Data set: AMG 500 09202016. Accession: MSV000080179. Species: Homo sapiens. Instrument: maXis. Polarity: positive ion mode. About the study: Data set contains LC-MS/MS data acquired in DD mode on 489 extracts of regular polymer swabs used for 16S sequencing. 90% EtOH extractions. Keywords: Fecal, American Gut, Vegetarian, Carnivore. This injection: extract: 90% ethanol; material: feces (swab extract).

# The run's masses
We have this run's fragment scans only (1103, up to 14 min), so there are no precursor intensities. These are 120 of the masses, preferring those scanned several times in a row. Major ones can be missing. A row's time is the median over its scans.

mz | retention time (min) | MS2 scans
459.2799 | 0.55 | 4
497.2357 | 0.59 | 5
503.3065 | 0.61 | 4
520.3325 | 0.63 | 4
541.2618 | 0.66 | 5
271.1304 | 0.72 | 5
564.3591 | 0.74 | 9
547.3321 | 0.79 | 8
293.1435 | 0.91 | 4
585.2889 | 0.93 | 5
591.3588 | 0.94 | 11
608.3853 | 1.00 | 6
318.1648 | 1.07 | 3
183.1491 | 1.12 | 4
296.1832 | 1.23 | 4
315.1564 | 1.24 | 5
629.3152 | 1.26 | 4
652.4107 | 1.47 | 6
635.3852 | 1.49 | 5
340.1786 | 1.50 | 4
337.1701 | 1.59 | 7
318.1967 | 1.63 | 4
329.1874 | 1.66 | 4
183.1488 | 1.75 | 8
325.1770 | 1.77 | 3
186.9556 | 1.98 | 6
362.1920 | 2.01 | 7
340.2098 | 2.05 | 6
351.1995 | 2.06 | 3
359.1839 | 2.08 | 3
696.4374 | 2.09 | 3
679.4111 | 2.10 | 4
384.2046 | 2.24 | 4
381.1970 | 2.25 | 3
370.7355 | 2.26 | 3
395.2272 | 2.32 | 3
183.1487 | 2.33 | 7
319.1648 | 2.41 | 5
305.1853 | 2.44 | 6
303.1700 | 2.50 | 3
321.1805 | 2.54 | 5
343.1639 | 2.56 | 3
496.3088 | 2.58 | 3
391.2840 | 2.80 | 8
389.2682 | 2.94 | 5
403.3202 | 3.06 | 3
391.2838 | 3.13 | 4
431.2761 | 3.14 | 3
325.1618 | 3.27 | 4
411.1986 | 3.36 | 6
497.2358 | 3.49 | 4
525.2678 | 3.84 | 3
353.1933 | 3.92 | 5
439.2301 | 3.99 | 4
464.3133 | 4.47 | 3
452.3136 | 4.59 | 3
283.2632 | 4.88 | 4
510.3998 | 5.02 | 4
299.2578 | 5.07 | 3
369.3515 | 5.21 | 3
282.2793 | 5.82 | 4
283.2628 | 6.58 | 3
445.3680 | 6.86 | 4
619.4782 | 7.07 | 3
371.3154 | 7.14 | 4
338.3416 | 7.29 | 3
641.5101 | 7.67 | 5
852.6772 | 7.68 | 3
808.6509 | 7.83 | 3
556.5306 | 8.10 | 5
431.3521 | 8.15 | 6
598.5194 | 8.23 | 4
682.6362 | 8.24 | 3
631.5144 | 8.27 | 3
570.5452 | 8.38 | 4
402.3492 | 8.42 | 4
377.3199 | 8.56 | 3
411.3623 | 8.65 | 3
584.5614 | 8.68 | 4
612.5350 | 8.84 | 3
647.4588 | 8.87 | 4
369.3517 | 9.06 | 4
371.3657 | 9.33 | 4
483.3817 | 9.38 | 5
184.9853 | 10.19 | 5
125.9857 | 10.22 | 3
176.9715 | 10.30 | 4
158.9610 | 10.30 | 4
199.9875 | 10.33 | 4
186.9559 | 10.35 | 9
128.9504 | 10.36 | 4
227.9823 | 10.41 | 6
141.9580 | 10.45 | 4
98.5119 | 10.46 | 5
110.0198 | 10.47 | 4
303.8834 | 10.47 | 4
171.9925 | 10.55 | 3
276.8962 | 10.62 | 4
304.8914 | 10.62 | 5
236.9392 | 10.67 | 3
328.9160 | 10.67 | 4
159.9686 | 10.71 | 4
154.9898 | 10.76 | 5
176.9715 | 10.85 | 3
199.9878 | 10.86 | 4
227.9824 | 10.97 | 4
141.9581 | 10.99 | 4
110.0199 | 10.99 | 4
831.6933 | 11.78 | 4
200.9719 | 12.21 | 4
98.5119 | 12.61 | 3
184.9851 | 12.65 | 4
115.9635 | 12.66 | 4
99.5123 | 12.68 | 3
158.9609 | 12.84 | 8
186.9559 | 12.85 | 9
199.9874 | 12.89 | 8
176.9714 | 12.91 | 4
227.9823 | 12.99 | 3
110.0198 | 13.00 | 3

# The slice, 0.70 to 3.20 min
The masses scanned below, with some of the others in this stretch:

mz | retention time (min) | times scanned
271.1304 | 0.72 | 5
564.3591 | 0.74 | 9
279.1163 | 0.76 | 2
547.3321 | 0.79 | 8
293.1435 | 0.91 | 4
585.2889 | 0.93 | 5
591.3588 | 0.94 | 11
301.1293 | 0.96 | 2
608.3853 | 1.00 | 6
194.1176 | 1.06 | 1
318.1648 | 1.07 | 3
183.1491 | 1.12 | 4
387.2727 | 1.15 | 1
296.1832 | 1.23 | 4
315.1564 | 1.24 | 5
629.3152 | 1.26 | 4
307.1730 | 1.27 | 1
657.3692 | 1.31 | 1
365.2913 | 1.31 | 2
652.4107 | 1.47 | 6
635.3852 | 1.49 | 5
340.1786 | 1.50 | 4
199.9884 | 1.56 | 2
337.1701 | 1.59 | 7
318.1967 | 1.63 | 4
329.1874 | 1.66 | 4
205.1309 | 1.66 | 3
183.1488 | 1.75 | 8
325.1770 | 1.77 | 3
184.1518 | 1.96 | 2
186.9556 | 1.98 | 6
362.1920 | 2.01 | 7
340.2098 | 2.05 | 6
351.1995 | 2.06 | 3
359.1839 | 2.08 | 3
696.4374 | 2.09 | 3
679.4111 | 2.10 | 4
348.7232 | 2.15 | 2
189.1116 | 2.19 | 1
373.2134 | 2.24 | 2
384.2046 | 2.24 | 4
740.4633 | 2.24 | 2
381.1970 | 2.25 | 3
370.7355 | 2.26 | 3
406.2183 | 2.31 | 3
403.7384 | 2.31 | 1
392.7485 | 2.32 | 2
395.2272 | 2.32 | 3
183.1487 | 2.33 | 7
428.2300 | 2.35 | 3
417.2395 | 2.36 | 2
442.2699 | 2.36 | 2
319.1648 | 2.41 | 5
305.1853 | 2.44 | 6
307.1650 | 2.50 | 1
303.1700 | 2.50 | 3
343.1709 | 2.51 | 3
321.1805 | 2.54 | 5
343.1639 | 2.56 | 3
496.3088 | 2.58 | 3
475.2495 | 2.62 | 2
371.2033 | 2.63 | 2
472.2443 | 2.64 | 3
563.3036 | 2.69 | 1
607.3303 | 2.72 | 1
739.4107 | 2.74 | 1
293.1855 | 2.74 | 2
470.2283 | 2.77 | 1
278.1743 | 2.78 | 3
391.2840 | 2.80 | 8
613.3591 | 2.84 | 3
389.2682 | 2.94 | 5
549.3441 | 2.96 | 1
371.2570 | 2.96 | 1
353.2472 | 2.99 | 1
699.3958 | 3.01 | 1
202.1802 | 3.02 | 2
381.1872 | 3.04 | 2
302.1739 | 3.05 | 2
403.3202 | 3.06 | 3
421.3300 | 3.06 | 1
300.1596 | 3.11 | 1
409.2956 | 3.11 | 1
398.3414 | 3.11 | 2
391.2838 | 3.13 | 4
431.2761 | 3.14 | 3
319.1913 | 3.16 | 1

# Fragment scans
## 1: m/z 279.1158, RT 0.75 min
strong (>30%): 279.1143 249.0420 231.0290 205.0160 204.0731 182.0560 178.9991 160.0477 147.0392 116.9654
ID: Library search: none. Formula: undetermined.

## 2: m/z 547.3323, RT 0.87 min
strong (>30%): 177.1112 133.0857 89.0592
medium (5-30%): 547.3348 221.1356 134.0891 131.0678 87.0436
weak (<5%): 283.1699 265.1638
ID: Likely dodecaethylene glycol, OCCOCCOCCOCCOCCOCCOCCOCCOCCOCCOCCOCCO (C24H50O13, [M+H]+).
Ranked candidates for C24H50O13 [M+H]+:
- 0.70 dodecaethylene glycol, OCCOCCOCCOCCOCCOCCOCCOCCOCCOCCOCCOCCO
- 0.30 something else
Assigned peaks:
- m/z 547.3348 C24H51O13+ (precursor)
- m/z 265.1638 C12H25O6+ (*CCOCCOCCOCCOCCOCCO)
- m/z 177.1112 C8H17O4+ (*CCOCCOCCOCCO)
- m/z 133.0857 C6H13O3+ (*CCOCCOCCO)
- m/z 89.0592 C4H9O2+ (*CCOCCO)
- m/z 87.0436 C4H7O2+

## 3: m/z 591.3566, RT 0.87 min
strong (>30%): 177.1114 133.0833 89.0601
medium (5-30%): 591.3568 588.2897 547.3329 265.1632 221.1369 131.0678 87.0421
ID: Likely HO-PEG13-OH, OCCOCCOCCOCCOCCOCCOCCOCCOCCOCCOCCOCCOCCO (C26H54O14, [M+H]+). A better scan would help confirm this.
Ranked candidates for C26H54O14 [M+H]+:
- 0.79 HO-PEG13-OH, OCCOCCOCCOCCOCCOCCOCCOCCOCCOCCOCCOCCOCCO
- 0.21 something else
Assigned peaks:
- m/z 591.3568 C26H55O14+ (precursor)
- m/z 547.3329 C24H51O13+
- m/z 265.1632 C12H25O6+ (*CCOCCOCCOCCOCCOCCO)
- m/z 177.1114 C8H17O4+ (*CCOCCOCCOCCO)
- m/z 89.0601 C4H9O2+ (*CCOCCO)

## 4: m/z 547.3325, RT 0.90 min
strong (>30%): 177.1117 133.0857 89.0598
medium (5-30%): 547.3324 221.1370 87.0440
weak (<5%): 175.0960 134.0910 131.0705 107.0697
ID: Likely dodecaethylene glycol, OCCOCCOCCOCCOCCOCCOCCOCCOCCOCCOCCOCCO (C24H50O13, [M+H]+). Likely class: Organooxygen compounds.
Ranked candidates for C24H50O13 [M+H]+:
- 0.71 dodecaethylene glycol, OCCOCCOCCOCCOCCOCCOCCOCCOCCOCCOCCOCCO
- 0.29 something else
Assigned peaks:
- m/z 547.3324 C24H51O13+ (precursor)
- m/z 221.1370 C10H21O5+ (*CCOCCOCCOCCOCCO)
- m/z 177.1117 C8H17O4+ (*CCOCCOCCOCCO)
- m/z 175.0960 C8H15O4+
- m/z 133.0857 C6H13O3+ (*CCOCCOCCO)
- m/z 89.0598 C4H9O2+ (*CCOCCO)
- m/z 87.0440 C4H7O2+

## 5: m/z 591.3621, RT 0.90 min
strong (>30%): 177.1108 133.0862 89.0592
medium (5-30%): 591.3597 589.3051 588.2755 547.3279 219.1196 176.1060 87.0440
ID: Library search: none. Formula: undetermined. By mass alone: 133.0862 C6H13O3+, 89.0592 C4H9O2+, 87.0440 C4H7O2+.

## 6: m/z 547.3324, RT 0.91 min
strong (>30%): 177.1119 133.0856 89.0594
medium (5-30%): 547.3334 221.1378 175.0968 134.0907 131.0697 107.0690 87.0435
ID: Likely dodecaethylene glycol, OCCOCCOCCOCCOCCOCCOCCOCCOCCOCCOCCOCCO (C24H50O13, [M+H]+). Likely class: Organooxygen compounds.
Ranked candidates for C24H50O13 [M+H]+:
- 0.71 dodecaethylene glycol, OCCOCCOCCOCCOCCOCCOCCOCCOCCOCCOCCOCCO
- 0.29 something else
Assigned peaks:
- m/z 547.3334 C24H51O13+ (precursor)
- m/z 221.1378 C10H21O5+ (*CCOCCOCCOCCOCCO)
- m/z 177.1119 C8H17O4+ (*CCOCCOCCOCCO)
- m/z 175.0968 C8H15O4+
- m/z 133.0856 C6H13O3+ (*CCOCCOCCO)
- m/z 131.0697 C6H11O3+
- m/z 89.0594 C4H9O2+ (*CCOCCO)
- m/z 87.0435 C4H7O2+

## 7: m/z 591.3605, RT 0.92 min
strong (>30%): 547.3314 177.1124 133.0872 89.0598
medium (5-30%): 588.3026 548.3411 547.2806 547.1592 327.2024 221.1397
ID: Ion formula C26H55O14+; adduct and structure open. A better scan would help confirm this.

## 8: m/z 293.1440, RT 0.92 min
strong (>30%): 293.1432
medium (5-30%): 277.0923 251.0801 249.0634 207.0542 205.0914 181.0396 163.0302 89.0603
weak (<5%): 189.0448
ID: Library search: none. Formula: undetermined.

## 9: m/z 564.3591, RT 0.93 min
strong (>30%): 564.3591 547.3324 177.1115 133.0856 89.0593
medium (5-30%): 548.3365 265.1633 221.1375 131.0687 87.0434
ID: Comes out with scan 2, and the two masses fit one molecule, C24H50O13, as [M+H]+ there and [M+NH4]+ here. Tentative: dodecaethylene glycol (C24H50O13, [M+NH4]+), OCCOCCOCCOCCOCCOCCOCCOCCOCCOCCOCCOCCO, or a close isomer.
Assigned peaks:
- m/z 564.3591 C24H54NO13+ (precursor)
- m/z 547.3324 C24H51O13+
- m/z 265.1633 C12H25O6+
- m/z 221.1375 C10H21O5+
- m/z 177.1115 C8H17O4+
- m/z 133.0856 C6H13O3+
- m/z 89.0593 C4H9O2+
- m/z 87.0434 C4H7O2+

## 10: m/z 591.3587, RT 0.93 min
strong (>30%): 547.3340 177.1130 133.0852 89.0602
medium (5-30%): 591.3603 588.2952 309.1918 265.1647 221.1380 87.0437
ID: Likely HO-PEG13-OH, OCCOCCOCCOCCOCCOCCOCCOCCOCCOCCOCCOCCOCCO (C26H54O14, [M+H]+).
Ranked candidates for C26H54O14 [M+H]+:
- 0.88 HO-PEG13-OH, OCCOCCOCCOCCOCCOCCOCCOCCOCCOCCOCCOCCOCCO
- 0.12 something else
Assigned peaks:
- m/z 591.3603 C26H55O14+ (precursor)
- m/z 265.1647 C12H25O6+ (*CCOCCOCCOCCOCCOCCO)
- m/z 221.1380 C10H21O5+ (*CCOCCOCCOCCOCCO)
- m/z 133.0852 C6H13O3+ (*CCOCCOCCO)
- m/z 89.0602 C4H9O2+ (*CCOCCO)
- m/z 87.0437 C4H7O2+

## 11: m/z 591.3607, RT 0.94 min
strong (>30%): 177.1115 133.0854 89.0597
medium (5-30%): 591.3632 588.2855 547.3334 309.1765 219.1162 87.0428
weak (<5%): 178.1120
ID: Likely HO-PEG13-OH, OCCOCCOCCOCCOCCOCCOCCOCCOCCOCCOCCOCCOCCO (C26H54O14, [M+H]+). A better scan would help confirm this.
Ranked candidates for C26H54O14 [M+H]+:
- 0.87 HO-PEG13-OH, OCCOCCOCCOCCOCCOCCOCCOCCOCCOCCOCCOCCOCCO
- 0.13 something else
Assigned peaks:
- m/z 591.3632 C26H55O14+ (precursor)
- m/z 219.1162 C17H15+
- m/z 177.1115 C8H17O4+ (*CCOCCOCCOCCO)
- m/z 133.0854 C6H13O3+ (*CCOCCOCCO)
- m/z 89.0597 C4H9O2+ (*CCOCCO)

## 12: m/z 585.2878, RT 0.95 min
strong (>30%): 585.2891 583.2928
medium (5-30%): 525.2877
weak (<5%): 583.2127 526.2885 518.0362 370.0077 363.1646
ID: Best ion formula, uncertain: C24H50KO13+. Another ion of the same compound would help confirm this.

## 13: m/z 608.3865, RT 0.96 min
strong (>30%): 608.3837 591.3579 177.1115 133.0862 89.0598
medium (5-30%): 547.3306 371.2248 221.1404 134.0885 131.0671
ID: Appears at about the same time as scan 3, and together they fit one molecule, C26H54O14, as [M+H]+ there and [M+NH4]+ here. Likely HO-PEG13-OH, OCCOCCOCCOCCOCCOCCOCCOCCOCCOCCOCCOCCOCCO (C26H54O14, [M+NH4]+). Likely class: Organooxygen compounds.
Ranked candidates for C26H54O14 [M+NH4]+:
- 0.81 HO-PEG13-OH, OCCOCCOCCOCCOCCOCCOCCOCCOCCOCCOCCOCCOCCO
- 0.19 something else
Assigned peaks:
- m/z 608.3837 C26H58NO14+ (precursor)
- m/z 591.3579 C26H55O14+
- m/z 547.3306 C24H51O13+ (*OCCOCCOCCOCCOCCOCCOCCOCCOCCOCCOCCOCCO)
- m/z 221.1404 C13H19NO2+•
- m/z 177.1115 C8H17O4+ (*CCOCCOCCOCCO)
- m/z 133.0862 C6H13O3+ (*CCOCCOCCO)
- m/z 89.0598 C4H9O2+ (*CCOCCO)

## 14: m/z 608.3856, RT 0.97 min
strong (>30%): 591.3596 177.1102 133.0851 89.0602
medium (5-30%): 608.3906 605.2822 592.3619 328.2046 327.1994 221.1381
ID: Comes out with scan 3, and the two masses fit one molecule, C26H54O14, as [M+H]+ there and [M+NH4]+ here. Likely HO-PEG13-OH, OCCOCCOCCOCCOCCOCCOCCOCCOCCOCCOCCOCCOCCO (C26H54O14, [M+NH4]+).
Ranked candidates for C26H54O14 [M+NH4]+:
- 0.85 HO-PEG13-OH, OCCOCCOCCOCCOCCOCCOCCOCCOCCOCCOCCOCCOCCO
- 0.15 something else
Assigned peaks:
- m/z 608.3906 C26H58NO14+ (precursor)
- m/z 591.3596 C26H55O14+
- m/z 328.2046 C24H26N+
- m/z 221.1381 C10H21O5+ (*CCOCCOCCOCCOCCO)
- m/z 133.0851 C6H13O3+ (*CCOCCOCCO)
- m/z 89.0602 C4H9O2+ (*CCOCCO)

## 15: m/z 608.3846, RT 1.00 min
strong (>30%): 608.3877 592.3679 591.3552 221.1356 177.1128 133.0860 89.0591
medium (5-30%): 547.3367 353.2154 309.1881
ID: Elutes with scan 3, and together they fit one molecule, C26H54O14, as [M+H]+ there and [M+NH4]+ here. From this scan alone: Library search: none. Formula: undetermined. By mass alone: 133.0860 C6H13O3+, 89.0591 C4H9O2+.

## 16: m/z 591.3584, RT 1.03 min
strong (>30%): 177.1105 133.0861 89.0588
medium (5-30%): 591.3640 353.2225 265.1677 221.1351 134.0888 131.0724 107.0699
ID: Likely HO-PEG13-OH, OCCOCCOCCOCCOCCOCCOCCOCCOCCOCCOCCOCCOCCO (C26H54O14, [M+H]+). A better scan would help confirm this.
Ranked candidates for C26H54O14 [M+H]+:
- 0.79 HO-PEG13-OH, OCCOCCOCCOCCOCCOCCOCCOCCOCCOCCOCCOCCOCCO
- 0.21 something else
Assigned peaks:
- m/z 591.3640 C26H55O14+ (precursor)
- m/z 133.0861 C6H13O3+ (*CCOCCOCCO)
- m/z 107.0699 C4H11O3+ (*OCCOCCO)
- m/z 89.0588 C4H9O2+ (*CCOCCO)

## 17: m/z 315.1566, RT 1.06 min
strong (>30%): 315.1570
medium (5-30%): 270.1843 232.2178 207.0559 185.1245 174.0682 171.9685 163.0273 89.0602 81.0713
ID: Best ion formula, uncertain: C17H24NaO4+.

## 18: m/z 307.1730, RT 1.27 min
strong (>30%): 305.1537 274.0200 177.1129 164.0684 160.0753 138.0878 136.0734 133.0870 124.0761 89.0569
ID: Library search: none. Formula: undetermined.

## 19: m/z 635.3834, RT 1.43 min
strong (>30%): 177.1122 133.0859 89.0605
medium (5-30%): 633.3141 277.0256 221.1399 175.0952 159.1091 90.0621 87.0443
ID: Likely HO-PEG14-OH, OCCOCCOCCOCCOCCOCCOCCOCCOCCOCCOCCOCCOCCOCCO (C28H58O15, [M+H]+).
Ranked candidates for C28H58O15 [M+H]+:
- 0.85 HO-PEG14-OH, OCCOCCOCCOCCOCCOCCOCCOCCOCCOCCOCCOCCOCCOCCO
- 0.15 something else
Assigned peaks:
- m/z 177.1122 C8H17O4+ (*CCOCCOCCOCCO)
- m/z 133.0859 C6H13O3+ (*CCOCCOCCO)
- m/z 89.0605 C4H9O2+ (*CCOCCO)
- m/z 87.0443 C4H7O2+

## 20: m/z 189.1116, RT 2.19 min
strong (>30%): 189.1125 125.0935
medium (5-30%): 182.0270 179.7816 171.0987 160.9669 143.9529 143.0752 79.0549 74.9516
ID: Best ion formula, uncertain: C9H17O4+. A better scan would help confirm this.

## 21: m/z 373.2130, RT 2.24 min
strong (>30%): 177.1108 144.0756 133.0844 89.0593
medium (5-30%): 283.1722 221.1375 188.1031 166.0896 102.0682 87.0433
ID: Likely magnesium adduct ion: MgC11H33N4O8+.

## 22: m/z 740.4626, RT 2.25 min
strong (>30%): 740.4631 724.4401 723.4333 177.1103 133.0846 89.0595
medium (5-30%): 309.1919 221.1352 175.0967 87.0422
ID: [M+NH4]+ of C32H66O17; best candidate, uncertain: HO-PEG16-OH, OCCOCCOCCOCCOCCOCCOCCOCCOCCOCCOCCOCCOCCOCCOCCOCCO.

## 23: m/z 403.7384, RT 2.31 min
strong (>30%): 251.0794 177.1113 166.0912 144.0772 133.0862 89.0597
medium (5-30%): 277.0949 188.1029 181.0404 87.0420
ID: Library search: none. Formula: undetermined. By mass alone: 133.0862 C6H13O3+, 89.0597 C4H9O2+.

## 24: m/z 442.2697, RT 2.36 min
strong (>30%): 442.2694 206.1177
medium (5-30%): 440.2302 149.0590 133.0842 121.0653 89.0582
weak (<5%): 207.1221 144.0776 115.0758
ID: Best ion formula, uncertain: C25H36N3O4+.
Ranked candidates for C25H35N3O4 [M+H]+:
- 0.15 COC(=O)c1ccc(CN(C)CCN(C)CCN(C)Cc2ccc(C(=O)OC)cc2)cc1
- 0.85 something else
Assigned peaks:
- m/z 442.2694 C25H36N3O4+ (precursor)
- m/z 206.1177 C12H16NO2+
- m/z 149.0590 C9H9O2+
- m/z 121.0653 C8H9O+
- m/z 115.0758 C6H11O2+

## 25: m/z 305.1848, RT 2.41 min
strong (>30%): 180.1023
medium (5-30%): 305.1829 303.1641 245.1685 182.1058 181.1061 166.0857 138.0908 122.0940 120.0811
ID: Best ion formula, uncertain: C17H25N2O3+. A better scan would help confirm this.
Assigned peaks:
- m/z 305.1829 C17H25N2O3+ (precursor)
- m/z 180.1023 C10H14NO2+
- m/z 166.0857 C9H12NO2+
- m/z 138.0908 C8H12NO+
- m/z 120.0811 C8H10N+

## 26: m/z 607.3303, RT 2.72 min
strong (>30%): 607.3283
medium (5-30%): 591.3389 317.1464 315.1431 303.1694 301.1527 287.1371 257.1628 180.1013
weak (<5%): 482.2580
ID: Best ion formula, uncertain: C27H52NaO13+. Another ion of the same compound would help confirm this.

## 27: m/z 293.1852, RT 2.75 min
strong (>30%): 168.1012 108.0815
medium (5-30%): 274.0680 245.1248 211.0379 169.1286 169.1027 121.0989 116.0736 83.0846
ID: Best ion formula, uncertain: C16H25N2O3+. A better scan would help confirm this.
Assigned peaks:
- m/z 168.1012 C9H14NO2+
- m/z 108.0815 C7H10N+
- m/z 83.0846 C6H11+

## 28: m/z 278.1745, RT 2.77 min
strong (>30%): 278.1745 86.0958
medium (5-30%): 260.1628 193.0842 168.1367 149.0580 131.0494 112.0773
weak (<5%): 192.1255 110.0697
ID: Likely formula C16H23NO3 ([M+H]+, ion C16H24NO3+).

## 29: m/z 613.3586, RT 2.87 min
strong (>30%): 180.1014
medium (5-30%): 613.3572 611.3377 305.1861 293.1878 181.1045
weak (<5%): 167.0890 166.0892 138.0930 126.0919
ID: Best ion formula, uncertain: C33H49N4O7+.
Assigned peaks:
- m/z 613.3572 C33H49N4O7+ (precursor)
- m/z 305.1861 C17H25N2O3+
- m/z 180.1014 C10H14NO2+
- m/z 126.0919 C7H12NO+

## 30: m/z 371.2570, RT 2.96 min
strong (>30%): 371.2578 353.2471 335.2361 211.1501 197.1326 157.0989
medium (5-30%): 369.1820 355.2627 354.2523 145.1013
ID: Likely formula C24H38O5 ([M+H-2H2O]+, ion C24H35O3+).

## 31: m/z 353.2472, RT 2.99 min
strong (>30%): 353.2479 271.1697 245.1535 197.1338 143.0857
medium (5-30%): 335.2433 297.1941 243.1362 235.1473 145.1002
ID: Ion formula C24H33O2+; adduct and structure open. Possibly formed in the source.

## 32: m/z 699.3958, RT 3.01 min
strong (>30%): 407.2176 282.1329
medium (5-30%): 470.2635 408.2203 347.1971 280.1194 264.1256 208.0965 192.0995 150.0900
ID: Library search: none. Ranked ion formulas (unconfirmed): C37H55N4O9+, score 0.30.

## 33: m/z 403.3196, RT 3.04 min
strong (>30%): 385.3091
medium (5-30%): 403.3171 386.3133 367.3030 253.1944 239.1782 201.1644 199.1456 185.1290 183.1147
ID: Ion formula C26H43O3+; adduct and structure open. A better scan would help confirm this.
Assigned peaks:
- m/z 403.3171 C26H43O3+ (precursor)
- m/z 385.3091 C26H41O2+

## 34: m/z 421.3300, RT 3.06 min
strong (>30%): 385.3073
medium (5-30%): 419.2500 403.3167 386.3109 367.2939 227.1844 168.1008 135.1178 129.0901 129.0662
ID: Best ion formula, uncertain: C26H45O4+.

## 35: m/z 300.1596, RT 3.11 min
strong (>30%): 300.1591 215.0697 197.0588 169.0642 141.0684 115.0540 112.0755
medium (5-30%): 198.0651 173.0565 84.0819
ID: Best ion formula, uncertain: C18H22NO3+. A better scan would help confirm this.
Assigned peaks:
- m/z 300.1591 C18H22NO3+ (precursor)
- m/z 215.0697 C13H11O3+
- m/z 197.0588 C13H9O2+
- m/z 169.0642 C12H9O+
- m/z 115.0540 C9H7+
- m/z 112.0755 C6H10NO+

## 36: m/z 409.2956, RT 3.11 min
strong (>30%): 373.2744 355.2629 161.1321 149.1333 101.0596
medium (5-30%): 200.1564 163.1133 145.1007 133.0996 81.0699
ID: Best ion formula, uncertain: C24H41O5+.

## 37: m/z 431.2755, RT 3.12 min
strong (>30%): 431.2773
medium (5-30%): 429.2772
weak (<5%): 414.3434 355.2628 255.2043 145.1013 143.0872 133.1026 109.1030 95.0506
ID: Best ion formula, uncertain: C24H40NaO5+. Another ion of the same compound would help confirm this.

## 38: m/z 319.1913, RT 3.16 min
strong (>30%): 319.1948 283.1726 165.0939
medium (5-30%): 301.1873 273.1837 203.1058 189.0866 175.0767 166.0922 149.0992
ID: Ion formula C19H27O4+; adduct and structure open. A better scan would help confirm this. Much of the strong signal is not assigned to this ion.

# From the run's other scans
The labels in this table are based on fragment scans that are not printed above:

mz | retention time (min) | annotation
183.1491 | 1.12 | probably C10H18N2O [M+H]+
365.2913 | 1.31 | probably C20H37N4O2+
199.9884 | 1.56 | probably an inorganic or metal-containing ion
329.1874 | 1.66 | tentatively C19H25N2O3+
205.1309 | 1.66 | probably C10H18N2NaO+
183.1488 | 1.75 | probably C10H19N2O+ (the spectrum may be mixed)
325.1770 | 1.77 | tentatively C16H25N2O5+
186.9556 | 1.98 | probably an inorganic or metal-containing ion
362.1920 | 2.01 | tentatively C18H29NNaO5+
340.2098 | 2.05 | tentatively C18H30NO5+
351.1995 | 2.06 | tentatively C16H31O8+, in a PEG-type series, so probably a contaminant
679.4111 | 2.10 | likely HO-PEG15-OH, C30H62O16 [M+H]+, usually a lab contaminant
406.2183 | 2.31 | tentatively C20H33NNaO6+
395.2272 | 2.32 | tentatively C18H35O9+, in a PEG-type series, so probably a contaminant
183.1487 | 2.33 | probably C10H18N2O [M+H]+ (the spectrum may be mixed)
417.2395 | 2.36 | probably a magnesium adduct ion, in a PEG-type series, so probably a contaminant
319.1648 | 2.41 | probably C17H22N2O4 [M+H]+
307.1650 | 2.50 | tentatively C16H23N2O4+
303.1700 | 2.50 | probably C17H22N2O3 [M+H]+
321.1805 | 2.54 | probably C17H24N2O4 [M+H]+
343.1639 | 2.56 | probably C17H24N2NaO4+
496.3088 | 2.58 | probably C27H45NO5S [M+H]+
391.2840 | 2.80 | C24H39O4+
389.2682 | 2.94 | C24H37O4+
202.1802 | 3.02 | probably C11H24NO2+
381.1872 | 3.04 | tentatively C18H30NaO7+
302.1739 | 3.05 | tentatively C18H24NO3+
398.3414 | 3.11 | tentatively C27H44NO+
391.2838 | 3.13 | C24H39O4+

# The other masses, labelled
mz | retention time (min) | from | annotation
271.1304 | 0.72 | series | probably a PEG-type polymer or detergent, one of a series 44.026 Da apart in neutral mass
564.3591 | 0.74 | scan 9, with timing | probably [M+NH4]+ of the molecule that gives 547.3321 (likely dodecaethylene glycol), usually a lab contaminant
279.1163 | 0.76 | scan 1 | not assigned
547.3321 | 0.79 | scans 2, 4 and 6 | likely dodecaethylene glycol, C24H50O13 [M+H]+, usually a lab contaminant
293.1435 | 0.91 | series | probably a PEG-type polymer or detergent, one of a series 44.026 Da apart in neutral mass
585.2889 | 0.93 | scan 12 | tentatively C24H50KO13+, in a PEG-type series, so probably a contaminant
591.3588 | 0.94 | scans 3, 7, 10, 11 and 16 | likely HO-PEG13-OH, C26H54O14 [M+H]+, usually a lab contaminant
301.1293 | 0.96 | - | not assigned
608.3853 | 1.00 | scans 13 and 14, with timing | probably [M+NH4]+ of the molecule that gives 591.3588 (likely HO-PEG13-OH), usually a lab contaminant
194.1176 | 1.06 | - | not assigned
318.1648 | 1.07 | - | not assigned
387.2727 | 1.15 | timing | probably [2M+Na]+ of the molecule that gives 183.1491 (C10H18N2O)
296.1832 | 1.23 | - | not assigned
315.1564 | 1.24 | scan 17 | tentatively C17H24NaO4+, in a PEG-type series, so probably a contaminant
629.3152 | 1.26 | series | probably a PEG-type polymer or detergent, one of a series 44.026 Da apart in neutral mass
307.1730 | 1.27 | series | probably a PEG-type polymer or detergent, one of a series 44.026 Da apart in neutral mass
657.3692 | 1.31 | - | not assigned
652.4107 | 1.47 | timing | probably [M+NH4]+ of the molecule that gives 635.3852 (likely HO-PEG14-OH), usually a lab contaminant
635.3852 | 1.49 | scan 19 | likely HO-PEG14-OH, C28H58O15 [M+H]+, usually a lab contaminant
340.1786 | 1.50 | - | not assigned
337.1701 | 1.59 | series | probably a PEG-type polymer or detergent, one of a series 44.026 Da apart in neutral mass
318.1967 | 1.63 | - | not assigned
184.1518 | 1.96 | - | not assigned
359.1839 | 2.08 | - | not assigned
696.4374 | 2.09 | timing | probably [M+NH4]+ of the molecule that gives 679.4111 (likely HO-PEG15-OH), usually a lab contaminant
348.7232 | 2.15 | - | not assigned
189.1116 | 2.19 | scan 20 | tentatively C9H17O4+
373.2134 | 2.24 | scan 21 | probably a magnesium adduct ion, in a PEG-type series, so probably a contaminant
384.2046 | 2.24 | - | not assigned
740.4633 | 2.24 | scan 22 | tentatively HO-PEG16-OH, C32H66O17 [M+NH4]+, usually a lab contaminant
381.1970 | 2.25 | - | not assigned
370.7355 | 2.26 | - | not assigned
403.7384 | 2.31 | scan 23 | not assigned
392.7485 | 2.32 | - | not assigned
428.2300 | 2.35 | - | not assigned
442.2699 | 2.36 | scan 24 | tentatively C25H36N3O4+
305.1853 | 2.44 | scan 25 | tentatively C17H25N2O3+
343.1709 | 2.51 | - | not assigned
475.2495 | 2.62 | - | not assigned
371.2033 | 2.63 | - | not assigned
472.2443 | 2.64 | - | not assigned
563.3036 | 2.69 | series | probably a PEG-type polymer or detergent, one of a series 44.026 Da apart in neutral mass
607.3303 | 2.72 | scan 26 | tentatively C27H52NaO13+, in a PEG-type series, so probably a contaminant
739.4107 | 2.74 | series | probably a PEG-type polymer or detergent, one of a series 44.026 Da apart in neutral mass
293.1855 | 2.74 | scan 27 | tentatively C16H25N2O3+
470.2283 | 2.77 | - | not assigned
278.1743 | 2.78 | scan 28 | probably C16H23NO3 [M+H]+
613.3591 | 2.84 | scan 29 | tentatively C33H49N4O7+
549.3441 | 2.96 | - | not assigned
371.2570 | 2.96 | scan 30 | probably C24H38O5 [M+H-2H2O]+
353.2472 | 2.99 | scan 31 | probably C24H33O2+
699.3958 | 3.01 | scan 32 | not assigned
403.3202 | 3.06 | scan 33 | probably C26H43O3+
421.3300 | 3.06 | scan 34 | tentatively C26H45O4+
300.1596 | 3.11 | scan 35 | tentatively C18H22NO3+
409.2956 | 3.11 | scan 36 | tentatively C24H41O5+
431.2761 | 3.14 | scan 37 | tentatively C24H40NaO5+
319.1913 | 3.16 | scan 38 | probably C19H27O4+ (the spectrum may be mixed)

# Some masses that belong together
- At 0.79 min, 2 masses probably come from one molecule, likely dodecaethylene glycol (C24H50O13), usually a lab contaminant: 547.3321 [M+H]+ and 564.3591 [M+NH4]+.
- At 0.94 min, 2 masses probably come from one molecule, likely HO-PEG13-OH (C26H54O14), usually a lab contaminant: 591.3588 [M+H]+ and 608.3853 [M+NH4]+.
- At 1.12 min, 2 masses probably come from one molecule, C10H18N2O: 183.1491 [M+H]+ and 387.2727 [2M+Na]+.
- At 1.49 min, 2 masses probably come from one molecule, likely HO-PEG14-OH (C28H58O15), usually a lab contaminant: 635.3852 [M+H]+ and 652.4107 [M+NH4]+.
- At 2.10 min, 2 masses probably come from one molecule, likely HO-PEG15-OH (C30H62O16), usually a lab contaminant: 679.4111 [M+H]+ and 696.4374 [M+NH4]+.